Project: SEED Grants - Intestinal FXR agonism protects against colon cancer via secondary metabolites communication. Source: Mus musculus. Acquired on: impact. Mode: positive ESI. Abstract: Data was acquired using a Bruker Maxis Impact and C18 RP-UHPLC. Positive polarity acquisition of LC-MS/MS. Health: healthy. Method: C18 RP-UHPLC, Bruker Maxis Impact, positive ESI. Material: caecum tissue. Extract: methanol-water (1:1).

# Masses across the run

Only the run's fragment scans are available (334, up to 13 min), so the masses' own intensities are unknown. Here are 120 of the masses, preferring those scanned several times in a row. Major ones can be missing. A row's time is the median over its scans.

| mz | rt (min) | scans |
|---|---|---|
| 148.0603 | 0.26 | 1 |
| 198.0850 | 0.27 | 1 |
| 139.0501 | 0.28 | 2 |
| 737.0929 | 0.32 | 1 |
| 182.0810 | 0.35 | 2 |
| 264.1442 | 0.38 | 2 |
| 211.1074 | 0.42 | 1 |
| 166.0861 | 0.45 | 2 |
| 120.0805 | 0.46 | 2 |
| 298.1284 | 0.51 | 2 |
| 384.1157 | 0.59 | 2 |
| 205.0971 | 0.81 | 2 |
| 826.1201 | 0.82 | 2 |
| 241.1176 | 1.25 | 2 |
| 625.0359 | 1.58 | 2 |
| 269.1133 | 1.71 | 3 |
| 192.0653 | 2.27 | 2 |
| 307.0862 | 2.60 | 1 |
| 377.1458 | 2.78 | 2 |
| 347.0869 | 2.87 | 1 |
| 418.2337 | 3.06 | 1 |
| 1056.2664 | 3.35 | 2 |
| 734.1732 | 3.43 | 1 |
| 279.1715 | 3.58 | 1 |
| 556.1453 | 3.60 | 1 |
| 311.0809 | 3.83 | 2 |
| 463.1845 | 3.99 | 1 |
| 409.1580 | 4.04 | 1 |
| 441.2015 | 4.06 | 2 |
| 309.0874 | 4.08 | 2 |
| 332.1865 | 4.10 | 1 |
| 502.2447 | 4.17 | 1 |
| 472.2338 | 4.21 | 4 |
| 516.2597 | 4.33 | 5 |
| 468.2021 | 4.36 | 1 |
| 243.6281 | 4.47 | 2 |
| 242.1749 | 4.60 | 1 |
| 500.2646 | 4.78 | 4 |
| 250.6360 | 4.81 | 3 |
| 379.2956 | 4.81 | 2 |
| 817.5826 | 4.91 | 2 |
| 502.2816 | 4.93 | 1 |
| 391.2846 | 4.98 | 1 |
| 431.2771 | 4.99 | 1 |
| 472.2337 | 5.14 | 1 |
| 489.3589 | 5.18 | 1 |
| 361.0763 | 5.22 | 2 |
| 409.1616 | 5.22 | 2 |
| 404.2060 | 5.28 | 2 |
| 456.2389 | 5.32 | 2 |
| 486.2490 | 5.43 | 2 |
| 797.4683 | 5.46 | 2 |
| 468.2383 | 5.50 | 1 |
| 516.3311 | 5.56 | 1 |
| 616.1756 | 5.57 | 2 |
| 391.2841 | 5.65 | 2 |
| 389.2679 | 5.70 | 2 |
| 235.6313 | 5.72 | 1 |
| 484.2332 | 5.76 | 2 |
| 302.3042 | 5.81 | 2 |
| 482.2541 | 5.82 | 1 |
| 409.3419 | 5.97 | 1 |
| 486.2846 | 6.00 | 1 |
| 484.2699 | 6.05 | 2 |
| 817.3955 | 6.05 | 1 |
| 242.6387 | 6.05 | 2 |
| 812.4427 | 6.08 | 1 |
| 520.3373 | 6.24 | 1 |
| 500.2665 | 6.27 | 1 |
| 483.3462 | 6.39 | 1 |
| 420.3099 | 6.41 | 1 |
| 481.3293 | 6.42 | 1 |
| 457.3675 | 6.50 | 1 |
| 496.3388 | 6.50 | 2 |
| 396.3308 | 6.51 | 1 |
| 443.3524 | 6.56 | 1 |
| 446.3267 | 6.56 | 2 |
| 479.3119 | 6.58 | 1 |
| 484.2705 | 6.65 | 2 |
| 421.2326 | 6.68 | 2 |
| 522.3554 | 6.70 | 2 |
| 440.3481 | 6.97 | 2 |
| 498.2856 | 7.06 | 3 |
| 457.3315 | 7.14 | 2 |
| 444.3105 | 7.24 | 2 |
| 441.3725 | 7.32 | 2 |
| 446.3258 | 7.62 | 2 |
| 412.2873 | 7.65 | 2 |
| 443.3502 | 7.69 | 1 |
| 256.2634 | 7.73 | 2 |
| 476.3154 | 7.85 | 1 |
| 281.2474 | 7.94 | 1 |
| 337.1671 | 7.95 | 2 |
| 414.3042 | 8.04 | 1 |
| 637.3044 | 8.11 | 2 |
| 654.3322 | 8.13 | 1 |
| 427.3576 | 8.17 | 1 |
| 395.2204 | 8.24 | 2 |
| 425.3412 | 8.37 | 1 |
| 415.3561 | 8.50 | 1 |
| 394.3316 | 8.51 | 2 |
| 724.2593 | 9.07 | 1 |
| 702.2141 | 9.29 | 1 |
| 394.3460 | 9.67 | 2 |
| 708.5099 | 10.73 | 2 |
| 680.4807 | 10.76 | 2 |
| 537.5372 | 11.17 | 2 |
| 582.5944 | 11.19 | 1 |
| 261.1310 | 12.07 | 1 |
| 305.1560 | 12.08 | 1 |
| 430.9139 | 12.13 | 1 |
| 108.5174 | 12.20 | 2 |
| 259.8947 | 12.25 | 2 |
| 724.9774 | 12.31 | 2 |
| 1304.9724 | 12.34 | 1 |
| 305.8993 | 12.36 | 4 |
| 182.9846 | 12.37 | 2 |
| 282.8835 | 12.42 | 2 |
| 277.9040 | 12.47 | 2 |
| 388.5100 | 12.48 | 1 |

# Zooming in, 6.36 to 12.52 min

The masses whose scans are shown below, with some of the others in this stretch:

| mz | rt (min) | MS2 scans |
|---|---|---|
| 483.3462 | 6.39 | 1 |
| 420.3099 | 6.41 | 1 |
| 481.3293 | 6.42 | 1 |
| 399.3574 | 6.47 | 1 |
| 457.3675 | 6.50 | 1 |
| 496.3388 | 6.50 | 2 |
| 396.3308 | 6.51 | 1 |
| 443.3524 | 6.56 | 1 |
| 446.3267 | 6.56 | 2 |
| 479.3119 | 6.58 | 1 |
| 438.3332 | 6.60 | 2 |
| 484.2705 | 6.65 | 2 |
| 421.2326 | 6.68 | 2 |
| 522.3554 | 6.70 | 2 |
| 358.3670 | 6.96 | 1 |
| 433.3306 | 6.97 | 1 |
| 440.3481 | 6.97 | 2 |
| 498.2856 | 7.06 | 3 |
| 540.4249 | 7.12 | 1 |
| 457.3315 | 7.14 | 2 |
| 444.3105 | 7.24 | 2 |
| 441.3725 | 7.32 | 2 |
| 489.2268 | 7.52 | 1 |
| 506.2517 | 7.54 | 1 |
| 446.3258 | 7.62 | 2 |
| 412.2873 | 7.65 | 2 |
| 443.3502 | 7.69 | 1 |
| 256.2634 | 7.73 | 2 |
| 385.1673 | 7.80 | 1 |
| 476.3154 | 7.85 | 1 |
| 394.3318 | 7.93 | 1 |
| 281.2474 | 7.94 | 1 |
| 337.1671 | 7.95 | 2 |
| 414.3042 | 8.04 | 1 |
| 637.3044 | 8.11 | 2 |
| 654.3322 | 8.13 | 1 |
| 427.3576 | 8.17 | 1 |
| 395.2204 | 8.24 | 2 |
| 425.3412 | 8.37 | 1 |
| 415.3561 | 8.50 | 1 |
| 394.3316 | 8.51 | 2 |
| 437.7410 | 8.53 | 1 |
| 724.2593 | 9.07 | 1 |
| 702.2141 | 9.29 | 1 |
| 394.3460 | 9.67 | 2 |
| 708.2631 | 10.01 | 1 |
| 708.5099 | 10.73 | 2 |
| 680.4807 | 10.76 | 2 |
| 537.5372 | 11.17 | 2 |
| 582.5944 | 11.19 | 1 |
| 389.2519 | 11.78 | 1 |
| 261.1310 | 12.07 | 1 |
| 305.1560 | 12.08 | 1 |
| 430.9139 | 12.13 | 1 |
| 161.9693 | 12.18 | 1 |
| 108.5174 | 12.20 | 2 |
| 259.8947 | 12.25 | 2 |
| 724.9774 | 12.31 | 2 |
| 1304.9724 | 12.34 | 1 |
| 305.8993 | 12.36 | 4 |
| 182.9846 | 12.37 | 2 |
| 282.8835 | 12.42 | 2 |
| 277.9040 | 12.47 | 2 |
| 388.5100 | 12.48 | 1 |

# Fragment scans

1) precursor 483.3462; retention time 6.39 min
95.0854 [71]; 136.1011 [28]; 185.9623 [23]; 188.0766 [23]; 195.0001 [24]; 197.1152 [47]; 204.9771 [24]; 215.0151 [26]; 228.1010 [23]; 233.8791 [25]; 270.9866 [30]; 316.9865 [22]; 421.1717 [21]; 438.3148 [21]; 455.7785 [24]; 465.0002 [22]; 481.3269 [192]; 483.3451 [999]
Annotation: Ion formula probably C29H48NaO4+. A better scan would help confirm this.

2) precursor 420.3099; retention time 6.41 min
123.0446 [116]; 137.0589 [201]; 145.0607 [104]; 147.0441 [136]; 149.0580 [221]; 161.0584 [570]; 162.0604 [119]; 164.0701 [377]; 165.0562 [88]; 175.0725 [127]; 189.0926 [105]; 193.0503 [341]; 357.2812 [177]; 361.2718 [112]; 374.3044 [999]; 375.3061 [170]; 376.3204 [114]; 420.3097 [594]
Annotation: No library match. No confident formula. Losses from the precursor: CO2 to 376.3204, CH2O2 to 374.3044. Fragments with one fitting formula: 145.0607 C5H9N2O3+.

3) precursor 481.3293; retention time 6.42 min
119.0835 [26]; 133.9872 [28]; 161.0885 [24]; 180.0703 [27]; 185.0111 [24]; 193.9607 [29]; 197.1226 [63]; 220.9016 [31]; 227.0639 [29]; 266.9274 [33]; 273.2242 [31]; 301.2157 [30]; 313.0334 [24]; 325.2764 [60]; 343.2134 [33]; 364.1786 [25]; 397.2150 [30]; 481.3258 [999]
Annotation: The ion is C29H46NaO4+. This ion alone may not settle the call.

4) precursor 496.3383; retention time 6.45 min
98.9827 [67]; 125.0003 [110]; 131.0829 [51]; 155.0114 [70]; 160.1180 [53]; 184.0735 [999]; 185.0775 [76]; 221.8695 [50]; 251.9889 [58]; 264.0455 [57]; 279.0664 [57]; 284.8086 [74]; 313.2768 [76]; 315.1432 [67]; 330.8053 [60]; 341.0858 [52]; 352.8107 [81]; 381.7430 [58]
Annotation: Ion formula probably C24H51NO7P+. Likely class: Glycerophospholipids.
Peaks: 125.0003 C2H6O4P+ | 184.0735 C5H15NO4P+

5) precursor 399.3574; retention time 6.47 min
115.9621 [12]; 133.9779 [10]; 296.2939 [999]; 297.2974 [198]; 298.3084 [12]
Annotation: [M+H]+ of C23H46N2O3; probably pendecamaine, CCCCCCCCCCCCCCCC(=O)NCCC[N+](C)(C)CC(=O)[O-] or a near isomer. Likely class: Carboxylic acids and derivatives.
Peaks: 296.2939 C19H38NO+ loss of C4H9NO2

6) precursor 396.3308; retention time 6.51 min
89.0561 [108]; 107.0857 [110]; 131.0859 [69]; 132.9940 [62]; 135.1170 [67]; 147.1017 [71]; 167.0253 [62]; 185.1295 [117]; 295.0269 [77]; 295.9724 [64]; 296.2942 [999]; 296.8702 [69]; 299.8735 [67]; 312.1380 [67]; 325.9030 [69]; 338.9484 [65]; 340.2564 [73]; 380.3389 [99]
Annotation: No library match. No confident formula. Fragments with one fitting formula: 147.1017 C7H15O3+, 135.1170 C10H15+, 107.0857 C8H11+.

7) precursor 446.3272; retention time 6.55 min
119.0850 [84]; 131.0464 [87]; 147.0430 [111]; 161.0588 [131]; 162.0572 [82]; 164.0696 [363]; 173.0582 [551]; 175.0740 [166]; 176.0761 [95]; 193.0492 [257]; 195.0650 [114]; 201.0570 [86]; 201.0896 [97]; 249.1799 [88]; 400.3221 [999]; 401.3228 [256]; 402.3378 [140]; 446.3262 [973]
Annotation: The ion is C27H44NO4+.

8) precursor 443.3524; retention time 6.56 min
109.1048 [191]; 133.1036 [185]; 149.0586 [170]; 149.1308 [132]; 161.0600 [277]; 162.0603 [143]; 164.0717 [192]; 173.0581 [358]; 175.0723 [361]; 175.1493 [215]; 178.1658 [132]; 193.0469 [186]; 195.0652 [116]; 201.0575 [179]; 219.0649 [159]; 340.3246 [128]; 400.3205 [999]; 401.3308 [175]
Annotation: The ion is C29H47O3+. A better scan would help confirm this. Much of the strong signal is not assigned to this ion.

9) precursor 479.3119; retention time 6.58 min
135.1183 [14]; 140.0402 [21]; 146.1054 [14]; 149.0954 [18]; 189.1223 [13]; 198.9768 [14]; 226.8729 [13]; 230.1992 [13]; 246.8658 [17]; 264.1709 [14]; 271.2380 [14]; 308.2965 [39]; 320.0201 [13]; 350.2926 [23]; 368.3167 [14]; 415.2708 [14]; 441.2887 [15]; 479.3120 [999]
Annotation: Ion formula probably C29H44NaO4+. This ion alone may not settle the call.

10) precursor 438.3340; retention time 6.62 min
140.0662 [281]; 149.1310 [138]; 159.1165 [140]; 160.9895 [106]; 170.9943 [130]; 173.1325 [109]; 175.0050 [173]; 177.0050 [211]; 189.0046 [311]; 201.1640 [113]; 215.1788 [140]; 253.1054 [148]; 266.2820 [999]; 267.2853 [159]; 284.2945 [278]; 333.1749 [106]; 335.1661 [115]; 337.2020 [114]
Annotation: Ion formula probably C27H45NNaO2+.

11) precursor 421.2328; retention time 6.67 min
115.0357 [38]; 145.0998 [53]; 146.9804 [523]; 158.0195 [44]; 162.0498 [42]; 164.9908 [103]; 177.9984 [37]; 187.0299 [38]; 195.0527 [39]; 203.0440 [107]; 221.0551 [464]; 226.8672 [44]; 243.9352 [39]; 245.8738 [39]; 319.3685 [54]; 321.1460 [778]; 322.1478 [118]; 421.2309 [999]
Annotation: Tentatively Tri(butoxyethyl)phosphate, CCCCOCCOP(=O)(OCCOCCCC)OCCOCCCC (C18H39O7P, [M+Na]+).

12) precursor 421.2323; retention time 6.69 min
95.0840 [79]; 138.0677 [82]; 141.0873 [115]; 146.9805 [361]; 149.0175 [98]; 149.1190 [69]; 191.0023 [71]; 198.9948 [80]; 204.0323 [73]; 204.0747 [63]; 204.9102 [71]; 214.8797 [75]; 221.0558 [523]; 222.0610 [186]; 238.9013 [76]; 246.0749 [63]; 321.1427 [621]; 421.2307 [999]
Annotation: Tentatively Tri(butoxyethyl)phosphate, CCCCOCCOP(=O)(OCCOCCCC)OCCOCCCC (C18H39O7P, [M+Na]+).

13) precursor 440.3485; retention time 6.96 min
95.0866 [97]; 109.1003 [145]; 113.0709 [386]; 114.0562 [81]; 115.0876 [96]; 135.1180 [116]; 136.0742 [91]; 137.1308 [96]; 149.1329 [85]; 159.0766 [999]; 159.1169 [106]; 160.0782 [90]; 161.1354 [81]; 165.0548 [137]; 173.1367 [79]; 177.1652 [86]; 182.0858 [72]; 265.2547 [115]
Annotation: Likely formula C24H45N3O4 ([M+H]+, ion C24H46N3O4+). Likely class: Carboxylic acids and derivatives. A better scan would help confirm this.
Peaks: 109.1003 C8H13+ | 113.0709 C5H9N2O+ | 149.1329 C11H17+ | 159.0766 C6H11N2O3+ | 159.1169 C12H15+ | 165.0548 C9H9O3+

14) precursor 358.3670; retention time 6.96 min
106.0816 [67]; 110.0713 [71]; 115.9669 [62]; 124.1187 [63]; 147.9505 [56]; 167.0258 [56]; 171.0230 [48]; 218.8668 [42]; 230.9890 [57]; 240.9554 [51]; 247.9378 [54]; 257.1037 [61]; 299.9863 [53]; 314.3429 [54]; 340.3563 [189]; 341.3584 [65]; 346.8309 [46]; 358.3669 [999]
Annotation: The ion is C22H48NO2+. A better scan would help confirm this.

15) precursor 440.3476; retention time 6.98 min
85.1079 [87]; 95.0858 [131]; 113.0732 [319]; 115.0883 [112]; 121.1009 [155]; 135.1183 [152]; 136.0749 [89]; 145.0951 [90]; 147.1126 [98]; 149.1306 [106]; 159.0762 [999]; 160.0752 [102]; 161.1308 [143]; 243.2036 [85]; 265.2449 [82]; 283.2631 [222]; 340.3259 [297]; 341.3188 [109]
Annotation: Likely formula C24H45N3O4 ([M+H]+, ion C24H46N3O4+). Likely class: Carboxylic acids and derivatives. A better scan would help confirm this.
Peaks: 95.0858 C7H11+ | 121.1009 C9H13+ | 136.0749 C8H10NO+ | 147.1126 C6H15N2O2+ | 159.0762 C6H11N2O3+ | 160.0752 C10H10NO+ | 283.2631 C18H35O2+ loss of C6H11N3O2

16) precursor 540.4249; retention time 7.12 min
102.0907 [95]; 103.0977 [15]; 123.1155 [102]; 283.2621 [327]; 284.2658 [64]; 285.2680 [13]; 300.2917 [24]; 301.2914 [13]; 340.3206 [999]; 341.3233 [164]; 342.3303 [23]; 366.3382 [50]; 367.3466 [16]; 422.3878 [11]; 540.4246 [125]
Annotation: Likely formula C31H57NO6 ([M+H]+, ion C31H58NO6+). Likely class: Fatty Acyls.
Structure candidates for C31H57NO6 [M+H]+, most likely first: CCCCCCCCCCCCCCCC(=O)OCCN1C(C)(C)CC(OC(=O)CCC(=O)O)CC1(C)C (in silico), p=23% | something else, p=77%
Peaks: 102.0907 C5H12NO+ | 283.2621 C18H35O2+ | 340.3206 C21H42NO2+ | 540.4246 C31H58NO6+ precursor

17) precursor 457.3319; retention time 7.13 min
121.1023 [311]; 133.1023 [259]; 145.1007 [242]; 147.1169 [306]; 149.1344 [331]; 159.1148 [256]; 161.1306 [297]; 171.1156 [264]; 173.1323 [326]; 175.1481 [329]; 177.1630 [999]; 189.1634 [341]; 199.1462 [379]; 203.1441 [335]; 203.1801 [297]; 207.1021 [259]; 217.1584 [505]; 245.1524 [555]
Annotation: Likely formula C29H44O4 ([M+H]+, ion C29H45O4+).
Peaks: 145.1007 C11H13+ | 147.1169 C11H15+ | 171.1156 C13H15+ | 173.1323 C13H17+ | 175.1481 C13H19+ | 177.1630 C13H21+ | 189.1634 C14H21+ | 207.1021 C12H15O3+ | 217.1584 C15H21O+ | 245.1524 C16H21O2+

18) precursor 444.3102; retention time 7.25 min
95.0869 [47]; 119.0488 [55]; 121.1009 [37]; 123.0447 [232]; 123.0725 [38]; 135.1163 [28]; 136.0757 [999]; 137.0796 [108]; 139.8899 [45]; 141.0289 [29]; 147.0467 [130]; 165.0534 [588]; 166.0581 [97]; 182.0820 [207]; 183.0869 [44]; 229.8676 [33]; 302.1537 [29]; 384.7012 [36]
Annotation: Likely the lipid FA 18:2 amide of tyrosine (C27H41NO4, [M+H]+). A better scan would help confirm this.
Peaks: 119.0488 C8H7O+ | 123.0447 C7H7O2+ | 136.0757 C8H10NO+ | 165.0534 C9H9O3+

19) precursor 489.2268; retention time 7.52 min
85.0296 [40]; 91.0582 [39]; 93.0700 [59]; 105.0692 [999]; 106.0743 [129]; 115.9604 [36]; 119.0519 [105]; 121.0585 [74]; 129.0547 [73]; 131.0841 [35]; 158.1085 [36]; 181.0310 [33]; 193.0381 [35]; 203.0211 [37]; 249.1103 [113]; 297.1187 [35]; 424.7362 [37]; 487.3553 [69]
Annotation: Ion formula probably C30H33O6+. This ion alone may not settle the call.
Peaks: 93.0700 C7H9+ | 105.0692 C8H9+ | 129.0547 C6H9O3+

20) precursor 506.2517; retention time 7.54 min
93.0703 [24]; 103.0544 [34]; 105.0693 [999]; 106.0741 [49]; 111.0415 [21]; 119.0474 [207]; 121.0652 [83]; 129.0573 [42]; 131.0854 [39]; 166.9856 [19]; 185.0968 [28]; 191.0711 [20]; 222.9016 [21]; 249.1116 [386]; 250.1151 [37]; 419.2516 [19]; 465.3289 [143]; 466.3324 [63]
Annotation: [M+NH4]+ of C30H32O6; a weak lead is Cc1ccc(C2OCC(C3OC(c4ccc(C)cc4)OC4COC(c5ccc(C)cc5)OC43)O2)cc1 or something close to it.
Structure candidates for C30H32O6 [M+NH4]+, most likely first: Cc1ccc(C2OCC(C3OC(c4ccc(C)cc4)OC4COC(c5ccc(C)cc5)OC43)O2)cc1, p=19% | something else, p=81%
Peaks: 105.0693 C8H9+ | 121.0652 C8H9O+ | 249.1116 C14H17O4+

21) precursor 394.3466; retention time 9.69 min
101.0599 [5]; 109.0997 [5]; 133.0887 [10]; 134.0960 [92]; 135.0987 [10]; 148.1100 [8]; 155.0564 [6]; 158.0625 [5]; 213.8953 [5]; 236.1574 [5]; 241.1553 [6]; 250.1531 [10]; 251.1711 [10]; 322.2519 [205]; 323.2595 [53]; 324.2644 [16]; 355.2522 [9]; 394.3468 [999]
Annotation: [M+H]+ of C28H43N; probably DODPA, CC(C)(C)CC(C)(C)c1ccc(Nc2ccc(C(C)(C)CC(C)(C)C)cc2)cc1 or a near isomer. Likely class: Benzene and substituted derivatives. A better scan would help confirm this.
Structure candidates for C28H43N [M+H]+, most likely first: DODPA, CC(C)(C)CC(C)(C)c1ccc(Nc2ccc(C(C)(C)CC(C)(C)C)cc2)cc1, p=43% | CCCCCC(C)(C)c1ccc(Nc2ccc(C(C)(C)CCCCC)cc2)cc1, p=9% | CCCC(C)C(C)(C)c1ccc(Nc2ccc(C(C)(C)C(C)CCC)cc2)cc1, p=3% | something else, p=45%
Peaks: 134.0960 C9H12N+ | 322.2519 C23H32N+ loss of C5H12 | 323.2595 C23H33N+• | 394.3468 C28H44N+ precursor

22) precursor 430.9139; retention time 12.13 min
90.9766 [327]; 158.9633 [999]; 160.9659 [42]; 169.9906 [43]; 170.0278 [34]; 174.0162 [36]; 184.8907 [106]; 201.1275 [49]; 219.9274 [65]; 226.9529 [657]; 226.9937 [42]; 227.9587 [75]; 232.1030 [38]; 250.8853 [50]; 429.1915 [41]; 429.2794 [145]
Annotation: Reads as salt cluster ion.

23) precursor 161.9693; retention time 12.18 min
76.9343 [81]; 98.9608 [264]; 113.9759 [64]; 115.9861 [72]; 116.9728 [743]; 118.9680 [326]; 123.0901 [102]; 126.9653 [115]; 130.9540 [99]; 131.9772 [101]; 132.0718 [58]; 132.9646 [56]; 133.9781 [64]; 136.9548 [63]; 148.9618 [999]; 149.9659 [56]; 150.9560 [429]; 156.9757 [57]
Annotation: Reads as inorganic or metal-containing ion.

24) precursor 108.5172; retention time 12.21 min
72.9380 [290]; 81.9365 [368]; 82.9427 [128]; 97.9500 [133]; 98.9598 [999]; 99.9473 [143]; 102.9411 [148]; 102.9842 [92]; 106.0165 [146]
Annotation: Reads as inorganic or metal-containing ion.

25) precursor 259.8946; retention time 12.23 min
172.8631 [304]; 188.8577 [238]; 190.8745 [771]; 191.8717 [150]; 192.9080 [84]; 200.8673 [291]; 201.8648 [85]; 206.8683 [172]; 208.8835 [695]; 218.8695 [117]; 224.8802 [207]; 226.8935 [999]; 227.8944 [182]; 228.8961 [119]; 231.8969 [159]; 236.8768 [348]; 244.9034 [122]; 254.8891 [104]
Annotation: Reads as inorganic or metal-containing ion.

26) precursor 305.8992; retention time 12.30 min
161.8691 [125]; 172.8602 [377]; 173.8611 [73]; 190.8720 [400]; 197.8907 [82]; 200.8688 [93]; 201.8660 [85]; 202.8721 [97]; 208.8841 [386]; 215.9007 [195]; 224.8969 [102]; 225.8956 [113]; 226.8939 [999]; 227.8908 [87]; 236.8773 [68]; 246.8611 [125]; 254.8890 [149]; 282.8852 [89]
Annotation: Reads as inorganic or metal-containing ion.

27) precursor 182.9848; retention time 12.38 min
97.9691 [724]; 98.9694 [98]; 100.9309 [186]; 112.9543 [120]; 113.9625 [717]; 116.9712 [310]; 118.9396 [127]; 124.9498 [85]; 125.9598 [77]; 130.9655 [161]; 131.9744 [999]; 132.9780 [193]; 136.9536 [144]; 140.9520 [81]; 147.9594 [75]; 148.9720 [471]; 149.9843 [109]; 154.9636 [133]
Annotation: Reads as inorganic or metal-containing ion.

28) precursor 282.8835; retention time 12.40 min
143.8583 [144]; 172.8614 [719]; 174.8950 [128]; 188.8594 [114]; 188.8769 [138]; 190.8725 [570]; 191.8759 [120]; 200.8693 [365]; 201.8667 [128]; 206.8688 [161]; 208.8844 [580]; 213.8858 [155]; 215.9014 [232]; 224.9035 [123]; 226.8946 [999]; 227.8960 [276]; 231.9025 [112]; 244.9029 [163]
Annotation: Reads as inorganic or metal-containing ion.

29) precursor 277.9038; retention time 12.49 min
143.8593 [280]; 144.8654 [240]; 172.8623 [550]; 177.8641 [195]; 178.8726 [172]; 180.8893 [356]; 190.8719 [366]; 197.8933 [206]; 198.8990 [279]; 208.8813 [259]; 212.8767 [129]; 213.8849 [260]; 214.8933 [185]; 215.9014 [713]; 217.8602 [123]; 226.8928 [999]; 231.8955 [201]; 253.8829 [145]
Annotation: Reads as inorganic or metal-containing ion.

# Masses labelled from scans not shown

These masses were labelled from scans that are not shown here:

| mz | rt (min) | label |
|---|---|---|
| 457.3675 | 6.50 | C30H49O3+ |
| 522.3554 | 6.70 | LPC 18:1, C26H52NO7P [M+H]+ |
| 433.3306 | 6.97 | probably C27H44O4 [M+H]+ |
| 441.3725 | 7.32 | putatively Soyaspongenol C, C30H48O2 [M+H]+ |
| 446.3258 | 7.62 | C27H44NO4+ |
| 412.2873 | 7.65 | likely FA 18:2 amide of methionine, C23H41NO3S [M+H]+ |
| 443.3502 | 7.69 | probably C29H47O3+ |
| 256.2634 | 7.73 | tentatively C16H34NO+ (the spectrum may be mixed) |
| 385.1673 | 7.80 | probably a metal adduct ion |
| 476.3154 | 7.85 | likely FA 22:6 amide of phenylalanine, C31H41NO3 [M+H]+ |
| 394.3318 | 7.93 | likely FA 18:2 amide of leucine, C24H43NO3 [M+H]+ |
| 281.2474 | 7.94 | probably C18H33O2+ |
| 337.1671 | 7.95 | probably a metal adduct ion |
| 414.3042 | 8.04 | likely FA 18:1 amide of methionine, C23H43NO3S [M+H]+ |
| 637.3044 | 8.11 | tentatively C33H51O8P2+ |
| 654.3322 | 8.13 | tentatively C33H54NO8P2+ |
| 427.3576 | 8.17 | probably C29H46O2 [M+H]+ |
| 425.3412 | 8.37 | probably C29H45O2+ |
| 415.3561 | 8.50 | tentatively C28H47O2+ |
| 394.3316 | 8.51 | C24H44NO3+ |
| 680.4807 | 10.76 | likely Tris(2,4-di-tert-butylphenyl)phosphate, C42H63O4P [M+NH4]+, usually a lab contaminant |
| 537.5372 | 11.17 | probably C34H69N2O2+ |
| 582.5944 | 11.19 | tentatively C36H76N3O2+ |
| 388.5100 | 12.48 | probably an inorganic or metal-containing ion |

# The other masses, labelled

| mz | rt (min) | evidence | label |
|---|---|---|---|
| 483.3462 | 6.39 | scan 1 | tentatively C29H48NaO4+ |
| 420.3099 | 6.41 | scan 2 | not assigned |
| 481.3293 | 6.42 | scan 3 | probably C29H46NaO4+ |
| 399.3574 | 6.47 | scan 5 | likely pendecamaine or an isomer, C23H46N2O3 [M+H]+, usually a lab contaminant |
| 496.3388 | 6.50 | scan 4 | tentatively C24H51NO7P+ |
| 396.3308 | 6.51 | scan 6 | not assigned |
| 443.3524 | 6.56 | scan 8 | probably C29H47O3+ (the spectrum may be mixed) |
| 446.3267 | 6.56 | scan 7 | probably C27H44NO4+ |
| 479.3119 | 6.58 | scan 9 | tentatively C29H44NaO4+ |
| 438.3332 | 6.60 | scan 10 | tentatively C27H45NNaO2+ |
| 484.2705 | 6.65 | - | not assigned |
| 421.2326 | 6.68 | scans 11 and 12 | tentatively Tri(butoxyethyl)phosphate, C18H39O7P [M+Na]+, usually a lab contaminant |
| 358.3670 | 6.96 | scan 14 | probably C22H48NO2+ |
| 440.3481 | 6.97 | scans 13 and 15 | probably C24H45N3O4 [M+H]+ |
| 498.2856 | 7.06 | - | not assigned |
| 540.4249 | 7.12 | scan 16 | probably C31H57NO6 [M+H]+ |
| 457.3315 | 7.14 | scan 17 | probably C29H44O4 [M+H]+ |
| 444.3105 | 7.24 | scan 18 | likely FA 18:2 amide of tyrosine, C27H41NO4 [M+H]+ |
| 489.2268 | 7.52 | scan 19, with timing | probably [M+H]+ of the molecule that gives 506.2517 (C30H32O6), usually a lab contaminant |
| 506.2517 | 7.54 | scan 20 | tentatively Cc1ccc(C2OCC(C3OC(c4ccc(C)cc4)OC4COC(c5ccc(C)cc5)OC43)O2)cc1 or an isomer, C30H32O6 [M+NH4]+, usually a lab contaminant |
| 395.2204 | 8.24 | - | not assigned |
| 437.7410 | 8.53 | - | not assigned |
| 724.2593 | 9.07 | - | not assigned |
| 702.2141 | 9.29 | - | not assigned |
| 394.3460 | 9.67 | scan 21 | likely DODPA or an isomer, C28H43N [M+H]+, usually a lab contaminant |
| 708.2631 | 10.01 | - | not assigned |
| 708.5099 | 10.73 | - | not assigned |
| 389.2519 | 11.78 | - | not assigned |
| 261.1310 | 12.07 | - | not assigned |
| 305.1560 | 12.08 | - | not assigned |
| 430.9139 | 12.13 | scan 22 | probably a salt cluster ion |
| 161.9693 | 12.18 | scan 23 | probably an inorganic or metal-containing ion |
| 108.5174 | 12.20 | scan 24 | probably an inorganic or metal-containing ion |
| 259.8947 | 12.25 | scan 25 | probably an inorganic or metal-containing ion |
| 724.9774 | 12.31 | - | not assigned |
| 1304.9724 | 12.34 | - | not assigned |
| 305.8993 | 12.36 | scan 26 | probably an inorganic or metal-containing ion |
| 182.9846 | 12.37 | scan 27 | probably an inorganic or metal-containing ion |
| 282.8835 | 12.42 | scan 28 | probably an inorganic or metal-containing ion |
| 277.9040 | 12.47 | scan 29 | probably an inorganic or metal-containing ion |

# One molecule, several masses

- At 7.54 min, 2 masses probably come from one molecule, tentatively Cc1ccc(C2OCC(C3OC(c4ccc(C)cc4)OC4COC(c5ccc(C)cc5)OC43)O2)cc1 or an isomer (C30H32O6), usually a lab contaminant: 506.2517 [M+NH4]+ and 489.2268 [M+H]+.